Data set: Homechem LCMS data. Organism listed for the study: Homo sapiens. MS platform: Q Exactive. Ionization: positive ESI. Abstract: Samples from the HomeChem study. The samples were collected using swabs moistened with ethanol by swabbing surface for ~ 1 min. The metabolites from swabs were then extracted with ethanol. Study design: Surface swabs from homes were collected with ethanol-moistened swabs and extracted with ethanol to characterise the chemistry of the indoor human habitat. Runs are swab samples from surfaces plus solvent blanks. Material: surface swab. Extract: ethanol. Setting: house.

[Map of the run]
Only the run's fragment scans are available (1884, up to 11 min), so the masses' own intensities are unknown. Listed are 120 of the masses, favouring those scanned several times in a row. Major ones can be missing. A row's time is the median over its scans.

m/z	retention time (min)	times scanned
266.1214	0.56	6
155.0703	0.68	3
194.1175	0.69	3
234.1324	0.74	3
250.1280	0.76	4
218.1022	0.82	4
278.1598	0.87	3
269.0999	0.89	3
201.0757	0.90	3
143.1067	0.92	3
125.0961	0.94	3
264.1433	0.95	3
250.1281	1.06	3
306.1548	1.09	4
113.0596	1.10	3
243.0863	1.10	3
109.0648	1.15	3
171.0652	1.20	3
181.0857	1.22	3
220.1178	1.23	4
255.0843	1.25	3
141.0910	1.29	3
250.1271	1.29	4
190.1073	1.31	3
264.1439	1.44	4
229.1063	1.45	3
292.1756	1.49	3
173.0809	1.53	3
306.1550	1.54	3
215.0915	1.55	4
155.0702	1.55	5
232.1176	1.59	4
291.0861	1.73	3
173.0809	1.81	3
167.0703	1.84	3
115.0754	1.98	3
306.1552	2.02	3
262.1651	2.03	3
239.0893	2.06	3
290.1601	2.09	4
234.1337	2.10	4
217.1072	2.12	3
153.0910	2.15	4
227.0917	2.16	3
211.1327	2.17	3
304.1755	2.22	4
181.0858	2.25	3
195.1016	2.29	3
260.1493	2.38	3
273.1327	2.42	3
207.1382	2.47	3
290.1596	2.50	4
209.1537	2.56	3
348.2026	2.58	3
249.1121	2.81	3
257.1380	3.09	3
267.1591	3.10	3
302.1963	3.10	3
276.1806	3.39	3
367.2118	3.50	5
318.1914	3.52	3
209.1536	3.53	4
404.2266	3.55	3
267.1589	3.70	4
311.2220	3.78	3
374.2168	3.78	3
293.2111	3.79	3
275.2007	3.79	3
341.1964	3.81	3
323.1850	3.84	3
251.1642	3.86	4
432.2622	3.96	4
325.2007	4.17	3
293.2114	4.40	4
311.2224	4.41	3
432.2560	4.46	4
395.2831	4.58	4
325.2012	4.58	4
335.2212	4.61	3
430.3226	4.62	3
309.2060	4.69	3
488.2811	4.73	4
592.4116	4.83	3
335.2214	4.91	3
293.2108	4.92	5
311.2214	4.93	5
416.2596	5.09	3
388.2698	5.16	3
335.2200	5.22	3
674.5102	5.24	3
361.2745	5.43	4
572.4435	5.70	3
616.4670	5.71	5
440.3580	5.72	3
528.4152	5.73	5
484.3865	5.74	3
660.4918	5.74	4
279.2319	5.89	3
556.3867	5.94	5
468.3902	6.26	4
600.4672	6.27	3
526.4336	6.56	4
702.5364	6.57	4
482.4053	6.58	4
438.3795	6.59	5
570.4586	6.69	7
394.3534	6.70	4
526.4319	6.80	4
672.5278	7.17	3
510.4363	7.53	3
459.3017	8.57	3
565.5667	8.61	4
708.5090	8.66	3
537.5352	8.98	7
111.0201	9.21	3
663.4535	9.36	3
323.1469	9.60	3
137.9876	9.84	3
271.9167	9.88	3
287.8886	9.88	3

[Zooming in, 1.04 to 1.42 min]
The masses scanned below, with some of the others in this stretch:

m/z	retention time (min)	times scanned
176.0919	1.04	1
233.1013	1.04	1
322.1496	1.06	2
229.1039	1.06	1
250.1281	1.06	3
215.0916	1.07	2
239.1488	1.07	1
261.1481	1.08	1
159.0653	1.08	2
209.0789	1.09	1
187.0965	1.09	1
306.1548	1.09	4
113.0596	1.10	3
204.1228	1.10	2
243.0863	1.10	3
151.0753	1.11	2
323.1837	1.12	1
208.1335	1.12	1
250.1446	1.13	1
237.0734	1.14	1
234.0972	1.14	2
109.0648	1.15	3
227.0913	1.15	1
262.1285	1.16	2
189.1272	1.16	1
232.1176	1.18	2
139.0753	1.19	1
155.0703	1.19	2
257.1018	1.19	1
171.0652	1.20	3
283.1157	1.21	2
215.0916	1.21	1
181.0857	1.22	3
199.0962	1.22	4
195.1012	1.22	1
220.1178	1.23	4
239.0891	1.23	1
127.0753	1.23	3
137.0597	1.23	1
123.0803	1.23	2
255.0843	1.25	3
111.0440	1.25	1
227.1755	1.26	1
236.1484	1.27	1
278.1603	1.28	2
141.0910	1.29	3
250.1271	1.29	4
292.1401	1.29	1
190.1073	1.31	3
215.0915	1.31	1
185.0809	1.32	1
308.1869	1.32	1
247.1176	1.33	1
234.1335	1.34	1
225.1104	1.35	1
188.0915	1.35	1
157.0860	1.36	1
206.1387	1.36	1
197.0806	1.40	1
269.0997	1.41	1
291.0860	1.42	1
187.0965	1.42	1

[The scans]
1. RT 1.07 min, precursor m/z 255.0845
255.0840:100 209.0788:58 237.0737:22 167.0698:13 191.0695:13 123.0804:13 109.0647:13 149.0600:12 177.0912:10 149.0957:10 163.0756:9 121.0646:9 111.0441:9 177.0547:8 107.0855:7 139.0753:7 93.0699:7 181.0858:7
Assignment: Ion formula C10H16NaO6+; adduct and structure open. This ion alone may not settle the call.
Annotated peaks: 255.0840 C10H16NaO6+ precursor; 237.0737 C10H14NaO5+ (H2O lost); 209.0788 C9H14NaO4+ (CH2O2 lost); 181.0858 C10H13O3+; 177.0547 C10H9O3+; 167.0698 C9H11O3+; 163.0756 C10H11O2+; 149.0600 C9H9O2+; 139.0753 C8H11O2+ (C2H5NaO4 lost); 121.0646 C8H9O+; 111.0441 C6H7O2+ (C4H9NaO4 lost); 109.0647 C7H9O+ (C3H7NaO5 lost); 107.0855 C8H11+ (C2H5NaO6 lost); 93.0699 C7H9+ (C3H7NaO6 lost)

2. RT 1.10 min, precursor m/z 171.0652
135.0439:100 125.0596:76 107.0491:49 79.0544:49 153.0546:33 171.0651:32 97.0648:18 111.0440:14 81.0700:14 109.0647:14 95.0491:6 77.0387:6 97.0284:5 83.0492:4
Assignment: Ion C8H11O4+, likely [M+H]+ of C8H10O4; structure open.
Annotated peaks: 171.0651 C8H11O4+ precursor; 153.0546 C8H9O3+ (H2O lost); 135.0439 C8H7O2+ (2 H2O lost); 125.0596 C7H9O2+ (CH2O2 lost); 111.0440 C6H7O2+ (C2H4O2 lost); 109.0647 C7H9O+ (CH2O3 lost); 107.0491 C7H7O+ (CH2O2 + H2O lost); 97.0648 C6H9O+ (C2H2O3 lost); 97.0284 C5H5O2+ (C3H6O2 lost); 95.0491 C6H7O+ (C2H4O3 lost); 83.0492 C5H7O+ (C3H4O3 lost); 81.0700 C6H9+ (C2H2O4 lost); 79.0544 C6H7+ (C2H4O4 lost); 77.0387 C6H5+ (C2H6O4 lost)

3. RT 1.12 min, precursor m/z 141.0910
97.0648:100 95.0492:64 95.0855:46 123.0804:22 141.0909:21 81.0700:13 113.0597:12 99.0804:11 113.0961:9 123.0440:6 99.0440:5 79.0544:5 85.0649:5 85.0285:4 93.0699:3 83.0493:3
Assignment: Ion formula C8H13O2+; adduct and structure open.
Annotated peaks: 141.0909 C8H13O2+ precursor; 113.0961 C7H13O+ (CO lost); 113.0597 C6H9O2+ (C2H4 lost); 99.0804 C6H11O+ (C2H2O lost); 99.0440 C5H7O2+ (C3H6 lost); 97.0648 C6H9O+ (C2H4O lost); 95.0855 C7H11+ (CH2O2 lost); 95.0492 C6H7O+ (C2H6O lost); 85.0649 C5H9O+ (C3H4O lost); 81.0700 C6H9+ (C2H4O2 lost); 79.0544 C6H7+ (C2H6O2 lost)

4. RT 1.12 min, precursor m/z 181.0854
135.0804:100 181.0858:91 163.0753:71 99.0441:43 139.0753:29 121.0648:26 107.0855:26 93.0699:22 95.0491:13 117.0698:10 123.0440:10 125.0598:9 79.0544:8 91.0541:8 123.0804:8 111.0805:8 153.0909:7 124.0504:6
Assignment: Level 3: related to the [M+H-H2O]+ ion of 3,4-dihydroxyphenylglycol, OCC(O)c1ccc(O)c(O)c1, with +C2H4 (+28.0313 Da). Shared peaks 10, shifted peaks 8. That gives C10H13O3+. The link is tentative.
Annotated peaks: 181.0858 C10H13O3+ precursor; 163.0753 C10H11O2+ (H2O lost); 153.0909 C9H13O2+ (CO lost); 139.0753 C8H11O2+ (C2H2O lost); 135.0804 C9H11O+ (CH2O2 lost); 125.0598 C7H9O2+ (C3H4O lost); 123.0440 C7H7O2+ (C3H6O lost); 121.0648 C8H9O+ (C2H4O2 lost); 111.0805 C7H11O+ (C3H2O2 lost); 107.0855 C8H11+ (C2H2O3 lost); 95.0491 C6H7O+ (C4H6O2 lost); 93.0699 C7H9+ (C3H4O3 lost); 79.0544 C6H7+ (C4H6O3 lost)

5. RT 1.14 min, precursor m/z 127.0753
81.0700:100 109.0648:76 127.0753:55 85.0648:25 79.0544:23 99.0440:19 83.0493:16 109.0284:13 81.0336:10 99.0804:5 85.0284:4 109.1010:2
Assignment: Ion formula C7H11O2+; adduct and structure open.
Annotated peaks: 127.0753 C7H11O2+ precursor; 109.0648 C7H9O+ (H2O lost); 99.0804 C6H11O+ (CO lost); 99.0440 C5H7O2+ (C2H4 lost); 85.0648 C5H9O+ (C2H2O lost); 83.0493 C5H7O+ (C2H4O lost); 81.0700 C6H9+ (CH2O2 lost); 81.0336 C5H5O+ (C2H6O lost); 79.0544 C6H7+ (CH4O2 lost)

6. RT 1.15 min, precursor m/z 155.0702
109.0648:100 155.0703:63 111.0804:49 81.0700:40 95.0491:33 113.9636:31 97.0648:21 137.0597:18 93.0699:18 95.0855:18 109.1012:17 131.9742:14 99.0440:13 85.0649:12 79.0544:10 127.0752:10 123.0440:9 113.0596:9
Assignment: Ion formula C8H11O3+; adduct and structure open.
Annotated peaks: 155.0703 C8H11O3+ precursor; 137.0597 C8H9O2+ (H2O lost); 127.0752 C7H11O2+ (CO lost); 123.0440 C7H7O2+ (CH4O lost); 113.0596 C6H9O2+ (C2H2O lost); 111.0804 C7H11O+ (CO2 lost); 109.0648 C7H9O+ (CH2O2 lost); 99.0440 C5H7O2+ (C3H4O lost); 97.0648 C6H9O+ (C2H2O2 lost); 95.0491 C6H7O+ (C2H4O2 lost); 93.0699 C7H9+ (CH2O3 lost); 85.0649 C5H9O+ (C3H2O2 lost); 81.0700 C6H9+ (C2H2O3 lost); 79.0544 C6H7+ (C2H4O3 lost)

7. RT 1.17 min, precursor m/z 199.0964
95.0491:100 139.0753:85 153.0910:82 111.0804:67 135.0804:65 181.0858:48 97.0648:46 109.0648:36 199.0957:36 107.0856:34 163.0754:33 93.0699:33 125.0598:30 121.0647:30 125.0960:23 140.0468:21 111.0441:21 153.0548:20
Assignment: Ion formula C10H15O4+; adduct and structure open.
Annotated peaks: 199.0957 C10H15O4+ precursor; 181.0858 C10H13O3+ (H2O lost); 163.0754 C10H11O2+ (2 H2O lost); 153.0910 C9H13O2+ (CH2O2 lost); 153.0548 C8H9O3+ (C2H6O lost); 140.0468 C7H8O3+•; 139.0753 C8H11O2+ (C2H4O2 lost); 135.0804 C9H11O+ (CH2O2 + H2O lost); 125.0960 C8H13O+ (C2H2O3 lost); 125.0598 C7H9O2+ (C3H6O2 lost); 121.0647 C8H9O+ (C2H6O3 lost); 111.0804 C7H11O+ (C3H4O3 lost); 111.0441 C6H7O2+ (C4H8O2 lost); 109.0648 C7H9O+ (C3H6O3 lost); 107.0856 C8H11+ (C2H4O4 lost); 97.0648 C6H9O+ (C4H6O3 lost); 95.0491 C6H7O+ (C4H8O3 lost); 93.0699 C7H9+ (C3H6O4 lost)

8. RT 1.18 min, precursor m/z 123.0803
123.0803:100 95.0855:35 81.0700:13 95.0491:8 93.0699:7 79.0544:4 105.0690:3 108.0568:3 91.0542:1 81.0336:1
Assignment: Ion formula C8H11O+; adduct and structure open.
Annotated peaks: 105.0690 C8H9+ (H2O lost); 95.0855 C7H11+ (CO lost); 95.0491 C6H7O+ (C2H4 lost); 93.0699 C7H9+ (CH2O lost); 81.0700 C6H9+ (C2H2O lost); 79.0544 C6H7+ (C2H4O lost)

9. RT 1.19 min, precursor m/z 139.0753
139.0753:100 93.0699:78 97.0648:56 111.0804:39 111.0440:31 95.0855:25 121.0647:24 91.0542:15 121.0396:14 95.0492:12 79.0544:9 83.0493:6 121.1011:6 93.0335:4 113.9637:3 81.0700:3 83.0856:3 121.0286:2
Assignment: Ion formula C8H11O2+; adduct and structure open.
Annotated peaks: 139.0753 C8H11O2+ precursor; 121.0647 C8H9O+ (H2O lost); 111.0804 C7H11O+ (CO lost); 111.0440 C6H7O2+ (C2H4 lost); 97.0648 C6H9O+ (C2H2O lost); 95.0855 C7H11+ (CO2 lost); 95.0492 C6H7O+ (C2H4O lost); 93.0699 C7H9+ (CH2O2 lost); 93.0335 C6H5O+ (C2H6O lost); 91.0542 C7H7+ (CH4O2 lost); 83.0493 C5H7O+ (C3H4O lost); 79.0544 C6H7+ (C2H4O2 lost)

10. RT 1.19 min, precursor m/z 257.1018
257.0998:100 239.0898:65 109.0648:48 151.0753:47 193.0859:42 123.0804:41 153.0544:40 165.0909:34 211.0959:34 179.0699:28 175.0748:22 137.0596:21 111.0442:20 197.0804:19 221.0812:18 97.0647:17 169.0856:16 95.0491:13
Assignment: Losses from the precursor: CH2O2 to 211.0959, C2H4O2 to 197.0804, CH2O2 + H2O to 193.0859, C6H10O4 to 111.0442. Fragments with one fitting formula: 153.0544 C8H9O3+, 111.0442 C6H7O2+, 109.0648 C7H9O+, 97.0647 C6H9O+, 95.0491 C6H7O+. No confident formula. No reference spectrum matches.

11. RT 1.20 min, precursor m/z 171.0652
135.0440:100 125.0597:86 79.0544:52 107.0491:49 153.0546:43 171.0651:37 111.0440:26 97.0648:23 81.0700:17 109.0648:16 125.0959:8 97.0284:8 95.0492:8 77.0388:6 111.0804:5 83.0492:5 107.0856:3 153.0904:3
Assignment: Ion formula C8H11O4+; adduct and structure open.
Annotated peaks: 171.0651 C8H11O4+ precursor; 153.0546 C8H9O3+ (H2O lost); 135.0440 C8H7O2+ (2 H2O lost); 125.0597 C7H9O2+ (CH2O2 lost); 111.0440 C6H7O2+ (C2H4O2 lost); 109.0648 C7H9O+ (CH2O3 lost); 107.0491 C7H7O+ (CH2O2 + H2O lost); 97.0648 C6H9O+ (C2H2O3 lost); 97.0284 C5H5O2+ (C3H6O2 lost); 95.0492 C6H7O+ (C2H4O3 lost); 83.0492 C5H7O+ (C3H4O3 lost); 81.0700 C6H9+ (C2H2O4 lost); 79.0544 C6H7+ (C2H4O4 lost); 77.0388 C6H5+ (C2H6O4 lost)

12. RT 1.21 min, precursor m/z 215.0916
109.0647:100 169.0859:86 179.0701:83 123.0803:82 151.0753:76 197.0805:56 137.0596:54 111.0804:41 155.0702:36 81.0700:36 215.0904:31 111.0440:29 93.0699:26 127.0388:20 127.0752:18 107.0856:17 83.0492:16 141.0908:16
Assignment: Ion formula C10H15O5+; adduct and structure open.
Annotated peaks: 215.0904 C10H15O5+ precursor; 197.0805 C10H13O4+ (H2O lost); 179.0701 C10H11O3+ (2 H2O lost); 169.0859 C9H13O3+ (CH2O2 lost); 155.0702 C8H11O3+ (C2H4O2 lost); 151.0753 C9H11O2+ (CH2O2 + H2O lost); 141.0908 C8H13O2+ (C2H2O3 lost); 137.0596 C8H9O2+ (C2H6O3 lost); 127.0752 C7H11O2+ (C3H4O3 lost); 127.0388 C6H7O3+ (C4H8O2 lost); 111.0804 C7H11O+ (C3H4O4 lost); 111.0440 C6H7O2+ (C4H8O3 lost); 109.0647 C7H9O+ (C3H6O4 lost); 107.0856 C8H11+ (C2H4O5 lost); 93.0699 C7H9+ (C3H6O5 lost); 83.0492 C5H7O+ (C5H8O4 lost); 81.0700 C6H9+ (C4H6O5 lost)

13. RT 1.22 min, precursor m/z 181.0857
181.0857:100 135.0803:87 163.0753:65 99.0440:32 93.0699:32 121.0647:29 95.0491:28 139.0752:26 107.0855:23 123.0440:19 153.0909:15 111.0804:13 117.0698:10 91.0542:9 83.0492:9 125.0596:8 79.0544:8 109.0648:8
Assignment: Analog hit: 3,4-dihydroxyphenylglycol | OCC(O)c1ccc(O)c(O)c1 | [M+H-H2O]+ | delta +28.0313 | +C2H4. 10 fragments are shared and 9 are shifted. That gives C10H13O3+. Treat the relationship as a lead only.
Annotated peaks: 181.0857 C10H13O3+ precursor; 163.0753 C10H11O2+ (H2O lost); 153.0909 C9H13O2+ (CO lost); 139.0752 C8H11O2+ (C2H2O lost); 135.0803 C9H11O+ (CH2O2 lost); 125.0596 C7H9O2+ (C3H4O lost); 123.0440 C7H7O2+ (C3H6O lost); 121.0647 C8H9O+ (C2H4O2 lost); 111.0804 C7H11O+ (C3H2O2 lost); 107.0855 C8H11+ (C2H2O3 lost); 95.0491 C6H7O+ (C4H6O2 lost); 93.0699 C7H9+ (C3H4O3 lost); 83.0492 C5H7O+ (C5H6O2 lost); 79.0544 C6H7+ (C4H6O3 lost)

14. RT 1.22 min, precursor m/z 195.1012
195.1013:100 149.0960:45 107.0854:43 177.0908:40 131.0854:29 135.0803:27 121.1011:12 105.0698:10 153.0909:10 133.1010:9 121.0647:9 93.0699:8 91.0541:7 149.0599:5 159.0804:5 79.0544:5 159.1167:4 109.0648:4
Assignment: Ion formula C11H15O3+; adduct and structure open.
Annotated peaks: 195.1013 C11H15O3+ precursor; 177.0908 C11H13O2+ (H2O lost); 159.0804 C11H11O+ (2 H2O lost); 153.0909 C9H13O2+ (C2H2O lost); 149.0960 C10H13O+ (CH2O2 lost); 149.0599 C9H9O2+ (C2H6O lost); 135.0803 C9H11O+ (C2H4O2 lost); 133.1010 C10H13+ (CH2O3 lost); 131.0854 C10H11+ (CH2O2 + H2O lost); 121.0647 C8H9O+ (C3H6O2 lost); 109.0648 C7H9O+ (C4H6O2 lost); 107.0854 C8H11+ (C3H4O3 lost); 105.0698 C8H9+ (C3H6O3 lost); 93.0699 C7H9+ (C4H6O3 lost); 91.0541 C7H7+ (C4H8O3 lost); 79.0544 C6H7+ (C5H8O3 lost)

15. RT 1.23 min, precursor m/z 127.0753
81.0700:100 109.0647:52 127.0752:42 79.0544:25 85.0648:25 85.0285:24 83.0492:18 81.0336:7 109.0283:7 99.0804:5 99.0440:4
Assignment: Ion formula C7H11O2+; adduct and structure open.
Annotated peaks: 127.0752 C7H11O2+ precursor; 109.0647 C7H9O+ (H2O lost); 99.0804 C6H11O+ (CO lost); 99.0440 C5H7O2+ (C2H4 lost); 85.0648 C5H9O+ (C2H2O lost); 85.0285 C4H5O2+ (C3H6 lost); 83.0492 C5H7O+ (C2H4O lost); 81.0700 C6H9+ (CH2O2 lost); 81.0336 C5H5O+ (C2H6O lost); 79.0544 C6H7+ (CH4O2 lost)

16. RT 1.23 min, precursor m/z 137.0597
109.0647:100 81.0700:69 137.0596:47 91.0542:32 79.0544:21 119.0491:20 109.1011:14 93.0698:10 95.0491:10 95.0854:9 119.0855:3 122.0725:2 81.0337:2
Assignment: Ion formula C8H9O2+; adduct and structure open.
Annotated peaks: 137.0596 C8H9O2+ precursor; 119.0491 C8H7O+ (H2O lost); 109.0647 C7H9O+ (CO lost); 95.0491 C6H7O+ (C2H2O lost); 93.0698 C7H9+ (CO2 lost); 91.0542 C7H7+ (CH2O2 lost); 81.0700 C6H9+ (C2O2 lost); 79.0544 C6H7+ (C2H2O2 lost)

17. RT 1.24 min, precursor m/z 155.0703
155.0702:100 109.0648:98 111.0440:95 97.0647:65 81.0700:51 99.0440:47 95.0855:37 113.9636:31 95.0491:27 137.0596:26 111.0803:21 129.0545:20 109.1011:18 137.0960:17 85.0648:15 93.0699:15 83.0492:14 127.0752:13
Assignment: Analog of 2-(hydroxymethyl)benzoic acid (O=C(O)c1ccccc1CO); mass difference +2.0157, +H2. 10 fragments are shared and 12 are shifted. Ion C8H11O3+, neutral C8H10O3. Treat the relationship as a lead only.
Annotated peaks: 155.0702 C8H11O3+ precursor; 137.0596 C8H9O2+ (H2O lost); 127.0752 C7H11O2+ (CO lost); 111.0803 C7H11O+ (CO2 lost); 111.0440 C6H7O2+ (C2H4O lost); 109.0648 C7H9O+ (CH2O2 lost); 99.0440 C5H7O2+ (C3H4O lost); 97.0647 C6H9O+ (C2H2O2 lost); 95.0491 C6H7O+ (C2H4O2 lost); 93.0699 C7H9+ (CH2O3 lost); 85.0648 C5H9O+ (C3H2O2 lost); 83.0492 C5H7O+ (C3H4O2 lost); 81.0700 C6H9+ (C2H2O3 lost)

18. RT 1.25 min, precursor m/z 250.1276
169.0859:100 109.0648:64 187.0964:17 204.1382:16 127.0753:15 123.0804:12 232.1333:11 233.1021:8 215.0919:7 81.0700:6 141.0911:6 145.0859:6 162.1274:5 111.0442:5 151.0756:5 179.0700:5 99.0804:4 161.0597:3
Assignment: Ion C10H20NO6+, likely [M+NH4]+ of C10H16O6; structure open.
Annotated peaks: 233.1021 C10H17O6+ (NH3 lost); 215.0919 C10H15O5+ (H2O + NH3 lost); 187.0964 C9H15O4+ (CH5NO2 lost); 179.0700 C10H11O3+; 169.0859 C9H13O3+; 151.0756 C9H11O2+; 145.0859 C7H13O3+ (C3H7NO3 lost); 141.0911 C8H13O2+ (C2H7NO4 lost); 127.0753 C7H11O2+ (C3H9NO4 lost); 111.0442 C6H7O2+; 109.0648 C7H9O+; 99.0804 C6H11O+ (C4H9NO5 lost); 81.0700 C6H9+ (C4H11NO6 lost)

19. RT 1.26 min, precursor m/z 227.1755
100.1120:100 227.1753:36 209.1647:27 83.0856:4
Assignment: Ion formula C12H23N2O2+; adduct and structure open.
Annotated peaks: 227.1753 C12H23N2O2+ precursor; 209.1647 C12H21N2O+ (H2O lost); 100.1120 C6H14N+ (C6H9NO2 lost); 83.0856 C6H11+ (C6H12N2O2 lost)

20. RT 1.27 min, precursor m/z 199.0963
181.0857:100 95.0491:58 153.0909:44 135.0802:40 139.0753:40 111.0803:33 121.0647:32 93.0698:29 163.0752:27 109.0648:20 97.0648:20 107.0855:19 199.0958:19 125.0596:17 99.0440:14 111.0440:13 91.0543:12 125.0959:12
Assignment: Level 3: related to the [M+H]+ ion of 7,8-dihydroxy-3,5,7-trimethyl-8,8a-dihydro-1H-isochromen-6(7H)-one, CC1=CC2=C(C)C(=O)C(C)(O)C(O)C2CO1, with -C2H2 (-26.0157 Da). 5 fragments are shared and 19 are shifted. Likely C10H14O4, observed as [M+H]+. The scaffold is a hypothesis.
Annotated peaks: 199.0958 C10H15O4+ precursor; 181.0857 C10H13O3+ (H2O lost); 163.0752 C10H11O2+ (2 H2O lost); 153.0909 C9H13O2+ (CH2O2 lost); 139.0753 C8H11O2+ (C2H4O2 lost); 135.0802 C9H11O+ (CH2O2 + H2O lost); 125.0959 C8H13O+ (C2H2O3 lost); 121.0647 C8H9O+ (C2H6O3 lost); 111.0803 C7H11O+ (C3H4O3 lost); 109.0648 C7H9O+ (C3H6O3 lost); 107.0855 C8H11+ (C2H4O4 lost); 97.0648 C6H9O+ (C4H6O3 lost); 95.0491 C6H7O+ (C4H8O3 lost); 93.0698 C7H9+ (C3H6O4 lost); 91.0543 C7H7+ (C3H8O4 lost)

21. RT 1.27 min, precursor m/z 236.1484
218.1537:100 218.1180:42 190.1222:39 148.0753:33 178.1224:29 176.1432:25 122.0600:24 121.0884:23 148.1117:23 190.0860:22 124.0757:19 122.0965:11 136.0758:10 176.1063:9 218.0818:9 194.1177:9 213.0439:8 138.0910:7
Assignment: Fragments with one fitting formula: 148.1117 C10H14N+, 122.0965 C8H12N+. No confident formula. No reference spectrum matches.

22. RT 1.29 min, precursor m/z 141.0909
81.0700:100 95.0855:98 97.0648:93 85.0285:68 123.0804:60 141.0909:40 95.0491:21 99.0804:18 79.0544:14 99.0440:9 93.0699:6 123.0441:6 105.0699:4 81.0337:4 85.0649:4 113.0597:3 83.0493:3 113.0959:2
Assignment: Ion formula C8H13O2+; adduct and structure open.
Annotated peaks: 141.0909 C8H13O2+ precursor; 105.0699 C8H9+ (2 H2O lost); 99.0804 C6H11O+ (C2H2O lost); 99.0440 C5H7O2+ (C3H6 lost); 97.0648 C6H9O+ (C2H4O lost); 95.0855 C7H11+ (CH2O2 lost); 95.0491 C6H7O+ (C2H6O lost); 93.0699 C7H9+ (CH4O2 lost); 85.0285 C4H5O2+ (C4H8 lost); 81.0700 C6H9+ (C2H4O2 lost); 79.0544 C6H7+ (C2H6O2 lost)

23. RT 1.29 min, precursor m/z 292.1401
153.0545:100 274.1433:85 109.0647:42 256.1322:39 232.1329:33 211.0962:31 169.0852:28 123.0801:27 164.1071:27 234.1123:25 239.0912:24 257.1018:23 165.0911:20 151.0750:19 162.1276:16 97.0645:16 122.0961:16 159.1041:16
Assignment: Losses from the precursor: H2O + NH3 to 257.1018. Fragments with one fitting formula: 162.1276 C11H16N+, 122.0961 C8H12N+, 109.0647 C7H9O+, 97.0645 C6H9O+. No confident formula. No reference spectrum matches.

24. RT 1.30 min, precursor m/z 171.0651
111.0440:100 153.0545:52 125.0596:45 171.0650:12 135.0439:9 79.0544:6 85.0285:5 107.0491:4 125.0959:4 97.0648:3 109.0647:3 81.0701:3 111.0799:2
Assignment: Ion formula C8H11O4+; adduct and structure open.
Annotated peaks: 171.0650 C8H11O4+ precursor; 153.0545 C8H9O3+ (H2O lost); 135.0439 C8H7O2+ (2 H2O lost); 125.0596 C7H9O2+ (CH2O2 lost); 111.0440 C6H7O2+ (C2H4O2 lost); 107.0491 C7H7O+ (CH2O2 + H2O lost); 85.0285 C4H5O2+ (C4H6O2 lost); 79.0544 C6H7+ (C2H4O4 lost)

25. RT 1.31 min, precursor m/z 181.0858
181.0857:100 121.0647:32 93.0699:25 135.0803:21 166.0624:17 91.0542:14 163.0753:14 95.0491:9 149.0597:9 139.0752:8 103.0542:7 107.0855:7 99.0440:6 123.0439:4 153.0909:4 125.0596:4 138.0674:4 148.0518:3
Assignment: Ion formula C10H13O3+; adduct and structure open.
Annotated peaks: 181.0857 C10H13O3+ precursor; 166.0624 C9H10O3+•; 163.0753 C10H11O2+ (H2O lost); 153.0909 C9H13O2+ (CO lost); 149.0597 C9H9O2+ (CH4O lost); 148.0518 C9H8O2+•; 139.0752 C8H11O2+ (C2H2O lost); 138.0674 C8H10O2+•; 135.0803 C9H11O+ (CH2O2 lost); 125.0596 C7H9O2+ (C3H4O lost); 123.0439 C7H7O2+ (C3H6O lost); 121.0647 C8H9O+ (C2H4O2 lost); 107.0855 C8H11+ (C2H2O3 lost); 103.0542 C8H7+ (C2H6O3 lost); 99.0440 C5H7O2+ (C5H6O lost); 95.0491 C6H7O+ (C4H6O2 lost); 93.0699 C7H9+ (C3H4O3 lost); 91.0542 C7H7+ (C3H6O3 lost)

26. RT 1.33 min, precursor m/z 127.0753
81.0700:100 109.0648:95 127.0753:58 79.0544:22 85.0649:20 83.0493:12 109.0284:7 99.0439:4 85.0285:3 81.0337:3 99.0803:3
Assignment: Ion formula C7H11O2+; adduct and structure open.
Annotated peaks: 127.0753 C7H11O2+ precursor; 109.0648 C7H9O+ (H2O lost); 85.0649 C5H9O+ (C2H2O lost); 83.0493 C5H7O+ (C2H4O lost); 81.0700 C6H9+ (CH2O2 lost); 79.0544 C6H7+ (CH4O2 lost)

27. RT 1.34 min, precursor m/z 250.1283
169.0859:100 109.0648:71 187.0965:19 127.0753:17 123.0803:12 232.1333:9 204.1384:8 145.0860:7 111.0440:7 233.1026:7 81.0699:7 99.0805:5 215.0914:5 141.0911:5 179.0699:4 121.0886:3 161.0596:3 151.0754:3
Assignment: Ion formula C10H20NO6+; adduct and structure open.
Annotated peaks: 233.1026 C10H17O6+ (NH3 lost); 215.0914 C10H15O5+ (H2O + NH3 lost); 187.0965 C9H15O4+ (CH5NO2 lost); 169.0859 C9H13O3+; 145.0860 C7H13O3+ (C3H7NO3 lost); 141.0911 C8H13O2+ (C2H7NO4 lost); 127.0753 C7H11O2+ (C3H9NO4 lost); 111.0440 C6H7O2+; 109.0648 C7H9O+; 99.0805 C6H11O+ (C4H9NO5 lost); 81.0699 C6H9+ (C4H11NO6 lost)

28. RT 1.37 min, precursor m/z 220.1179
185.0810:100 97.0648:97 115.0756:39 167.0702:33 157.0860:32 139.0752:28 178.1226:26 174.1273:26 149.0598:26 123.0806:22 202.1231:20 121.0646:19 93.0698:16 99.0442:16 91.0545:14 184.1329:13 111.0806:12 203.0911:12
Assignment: Best ion formula, uncertain: C9H18NO5+.
Annotated peaks: 203.0911 C9H15O5+ (NH3 lost); 185.0810 C9H13O4+ (H2O + NH3 lost); 167.0702 C9H11O3+ (2 H2O + NH3 lost); 157.0860 C8H13O3+ (CH5NO2 lost); 149.0598 C9H9O2+; 139.0752 C8H11O2+; 121.0646 C8H9O+; 115.0756 C6H11O2+ (C3H7NO3 lost); 111.0806 C7H11O+ (C2H7NO4 lost); 99.0442 C5H7O2+ (C4H11NO3 lost); 97.0648 C6H9O+ (C3H9NO4 lost); 93.0698 C7H9+; 91.0545 C7H7+

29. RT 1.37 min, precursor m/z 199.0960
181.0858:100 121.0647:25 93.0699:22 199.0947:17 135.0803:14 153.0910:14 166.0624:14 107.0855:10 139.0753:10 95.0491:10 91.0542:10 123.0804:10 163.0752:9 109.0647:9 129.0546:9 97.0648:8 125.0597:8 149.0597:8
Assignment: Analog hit: Methylxanthoxylin | COc1cc(OC)c(C(C)=O)c(O)c1C | [M+H]+ | delta -12.0000 | -C. (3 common, 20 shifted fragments) Likely C10H14O4, observed as [M+H]+. The scaffold is a hypothesis.
Annotated peaks: 199.0947 C10H15O4+ precursor; 181.0858 C10H13O3+ (H2O lost); 166.0624 C9H10O3+•; 163.0752 C10H11O2+ (2 H2O lost); 153.0910 C9H13O2+ (CH2O2 lost); 149.0597 C9H9O2+; 139.0753 C8H11O2+ (C2H4O2 lost); 135.0803 C9H11O+ (CH2O2 + H2O lost); 125.0597 C7H9O2+ (C3H6O2 lost); 121.0647 C8H9O+ (C2H6O3 lost); 109.0647 C7H9O+ (C3H6O3 lost); 107.0855 C8H11+ (C2H4O4 lost); 97.0648 C6H9O+ (C4H6O3 lost); 95.0491 C6H7O+ (C4H8O3 lost); 93.0699 C7H9+ (C3H6O4 lost); 91.0542 C7H7+ (C3H8O4 lost)

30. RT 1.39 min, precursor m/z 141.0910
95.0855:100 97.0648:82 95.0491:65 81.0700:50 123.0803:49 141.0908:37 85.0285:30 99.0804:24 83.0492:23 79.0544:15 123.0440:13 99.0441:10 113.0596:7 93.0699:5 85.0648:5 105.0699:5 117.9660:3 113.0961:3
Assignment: Ion formula C8H13O2+; adduct and structure open.
Annotated peaks: 141.0908 C8H13O2+ precursor; 113.0596 C6H9O2+ (C2H4 lost); 105.0699 C8H9+ (2 H2O lost); 99.0804 C6H11O+ (C2H2O lost); 99.0441 C5H7O2+ (C3H6 lost); 97.0648 C6H9O+ (C2H4O lost); 95.0855 C7H11+ (CH2O2 lost); 95.0491 C6H7O+ (C2H6O lost); 93.0699 C7H9+ (CH4O2 lost); 85.0648 C5H9O+ (C3H4O lost); 85.0285 C4H5O2+ (C4H8 lost); 83.0492 C5H7O+ (C3H6O lost); 81.0700 C6H9+ (C2H4O2 lost); 79.0544 C6H7+ (C2H6O2 lost)

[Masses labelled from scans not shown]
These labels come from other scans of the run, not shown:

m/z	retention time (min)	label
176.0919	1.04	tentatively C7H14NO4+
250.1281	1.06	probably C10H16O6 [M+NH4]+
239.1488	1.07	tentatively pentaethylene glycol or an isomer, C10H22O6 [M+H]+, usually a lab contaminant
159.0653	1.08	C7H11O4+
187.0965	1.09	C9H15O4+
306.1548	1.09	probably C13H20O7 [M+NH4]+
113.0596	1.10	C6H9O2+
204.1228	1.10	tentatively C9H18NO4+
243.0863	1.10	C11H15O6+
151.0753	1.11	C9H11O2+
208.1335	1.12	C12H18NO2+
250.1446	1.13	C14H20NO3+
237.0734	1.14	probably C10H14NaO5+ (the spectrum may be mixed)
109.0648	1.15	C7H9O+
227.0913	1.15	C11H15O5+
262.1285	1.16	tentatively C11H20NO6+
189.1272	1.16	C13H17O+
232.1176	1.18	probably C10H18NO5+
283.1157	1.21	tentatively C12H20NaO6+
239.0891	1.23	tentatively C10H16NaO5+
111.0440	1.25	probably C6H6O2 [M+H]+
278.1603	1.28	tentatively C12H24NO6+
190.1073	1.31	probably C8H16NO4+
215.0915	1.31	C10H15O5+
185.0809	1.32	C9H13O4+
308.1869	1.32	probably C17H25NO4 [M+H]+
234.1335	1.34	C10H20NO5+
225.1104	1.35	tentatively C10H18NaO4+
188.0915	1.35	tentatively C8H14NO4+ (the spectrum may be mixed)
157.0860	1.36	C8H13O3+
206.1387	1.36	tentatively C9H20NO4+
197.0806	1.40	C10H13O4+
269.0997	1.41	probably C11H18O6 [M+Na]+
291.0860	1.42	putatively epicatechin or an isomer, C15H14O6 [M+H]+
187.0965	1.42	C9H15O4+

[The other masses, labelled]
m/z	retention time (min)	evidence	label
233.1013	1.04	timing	probably [M+H]+ of the molecule that gives 250.1281 (C10H16O6)
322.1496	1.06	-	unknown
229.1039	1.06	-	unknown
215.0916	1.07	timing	probably [M+H-H2O]+ of the molecule that gives 250.1281 (C10H16O6)
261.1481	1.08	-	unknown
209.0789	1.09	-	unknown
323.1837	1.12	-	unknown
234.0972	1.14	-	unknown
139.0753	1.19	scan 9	C8H11O2+
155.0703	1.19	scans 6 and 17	C8H11O3+
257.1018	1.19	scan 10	unknown
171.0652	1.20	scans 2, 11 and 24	probably C8H10O4 [M+H]+
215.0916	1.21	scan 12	C10H15O5+
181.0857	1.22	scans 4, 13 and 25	C10H13O3+
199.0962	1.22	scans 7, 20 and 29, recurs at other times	probably C10H14O4 [M+H]+ (perhaps background, or a peak's tail)
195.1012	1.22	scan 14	C11H15O3+
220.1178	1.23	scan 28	tentatively C9H18NO5+
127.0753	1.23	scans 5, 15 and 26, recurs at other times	C7H11O2+ (perhaps background, or a peak's tail)
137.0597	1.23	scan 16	C8H9O2+
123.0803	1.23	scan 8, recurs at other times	C8H11O+ (perhaps background, or a peak's tail)
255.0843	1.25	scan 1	probably C10H16NaO6+
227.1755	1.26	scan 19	C12H23N2O2+
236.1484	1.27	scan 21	unknown
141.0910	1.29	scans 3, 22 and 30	C8H13O2+
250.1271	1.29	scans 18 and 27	probably C10H16O6 [M+NH4]+
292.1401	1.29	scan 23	unknown
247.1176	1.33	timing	probably [M+H]+ of the molecule that gives 269.0997 (C11H18O6)

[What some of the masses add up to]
- At 1.06 min, 3 masses probably come from one molecule, C10H16O6: 250.1281 [M+NH4]+, 233.1013 [M+H]+ and 215.0916 [M+H-H2O]+.
- At 1.41 min, 2 masses probably come from one molecule, C11H18O6: 269.0997 [M+Na]+ and 247.1176 [M+H]+.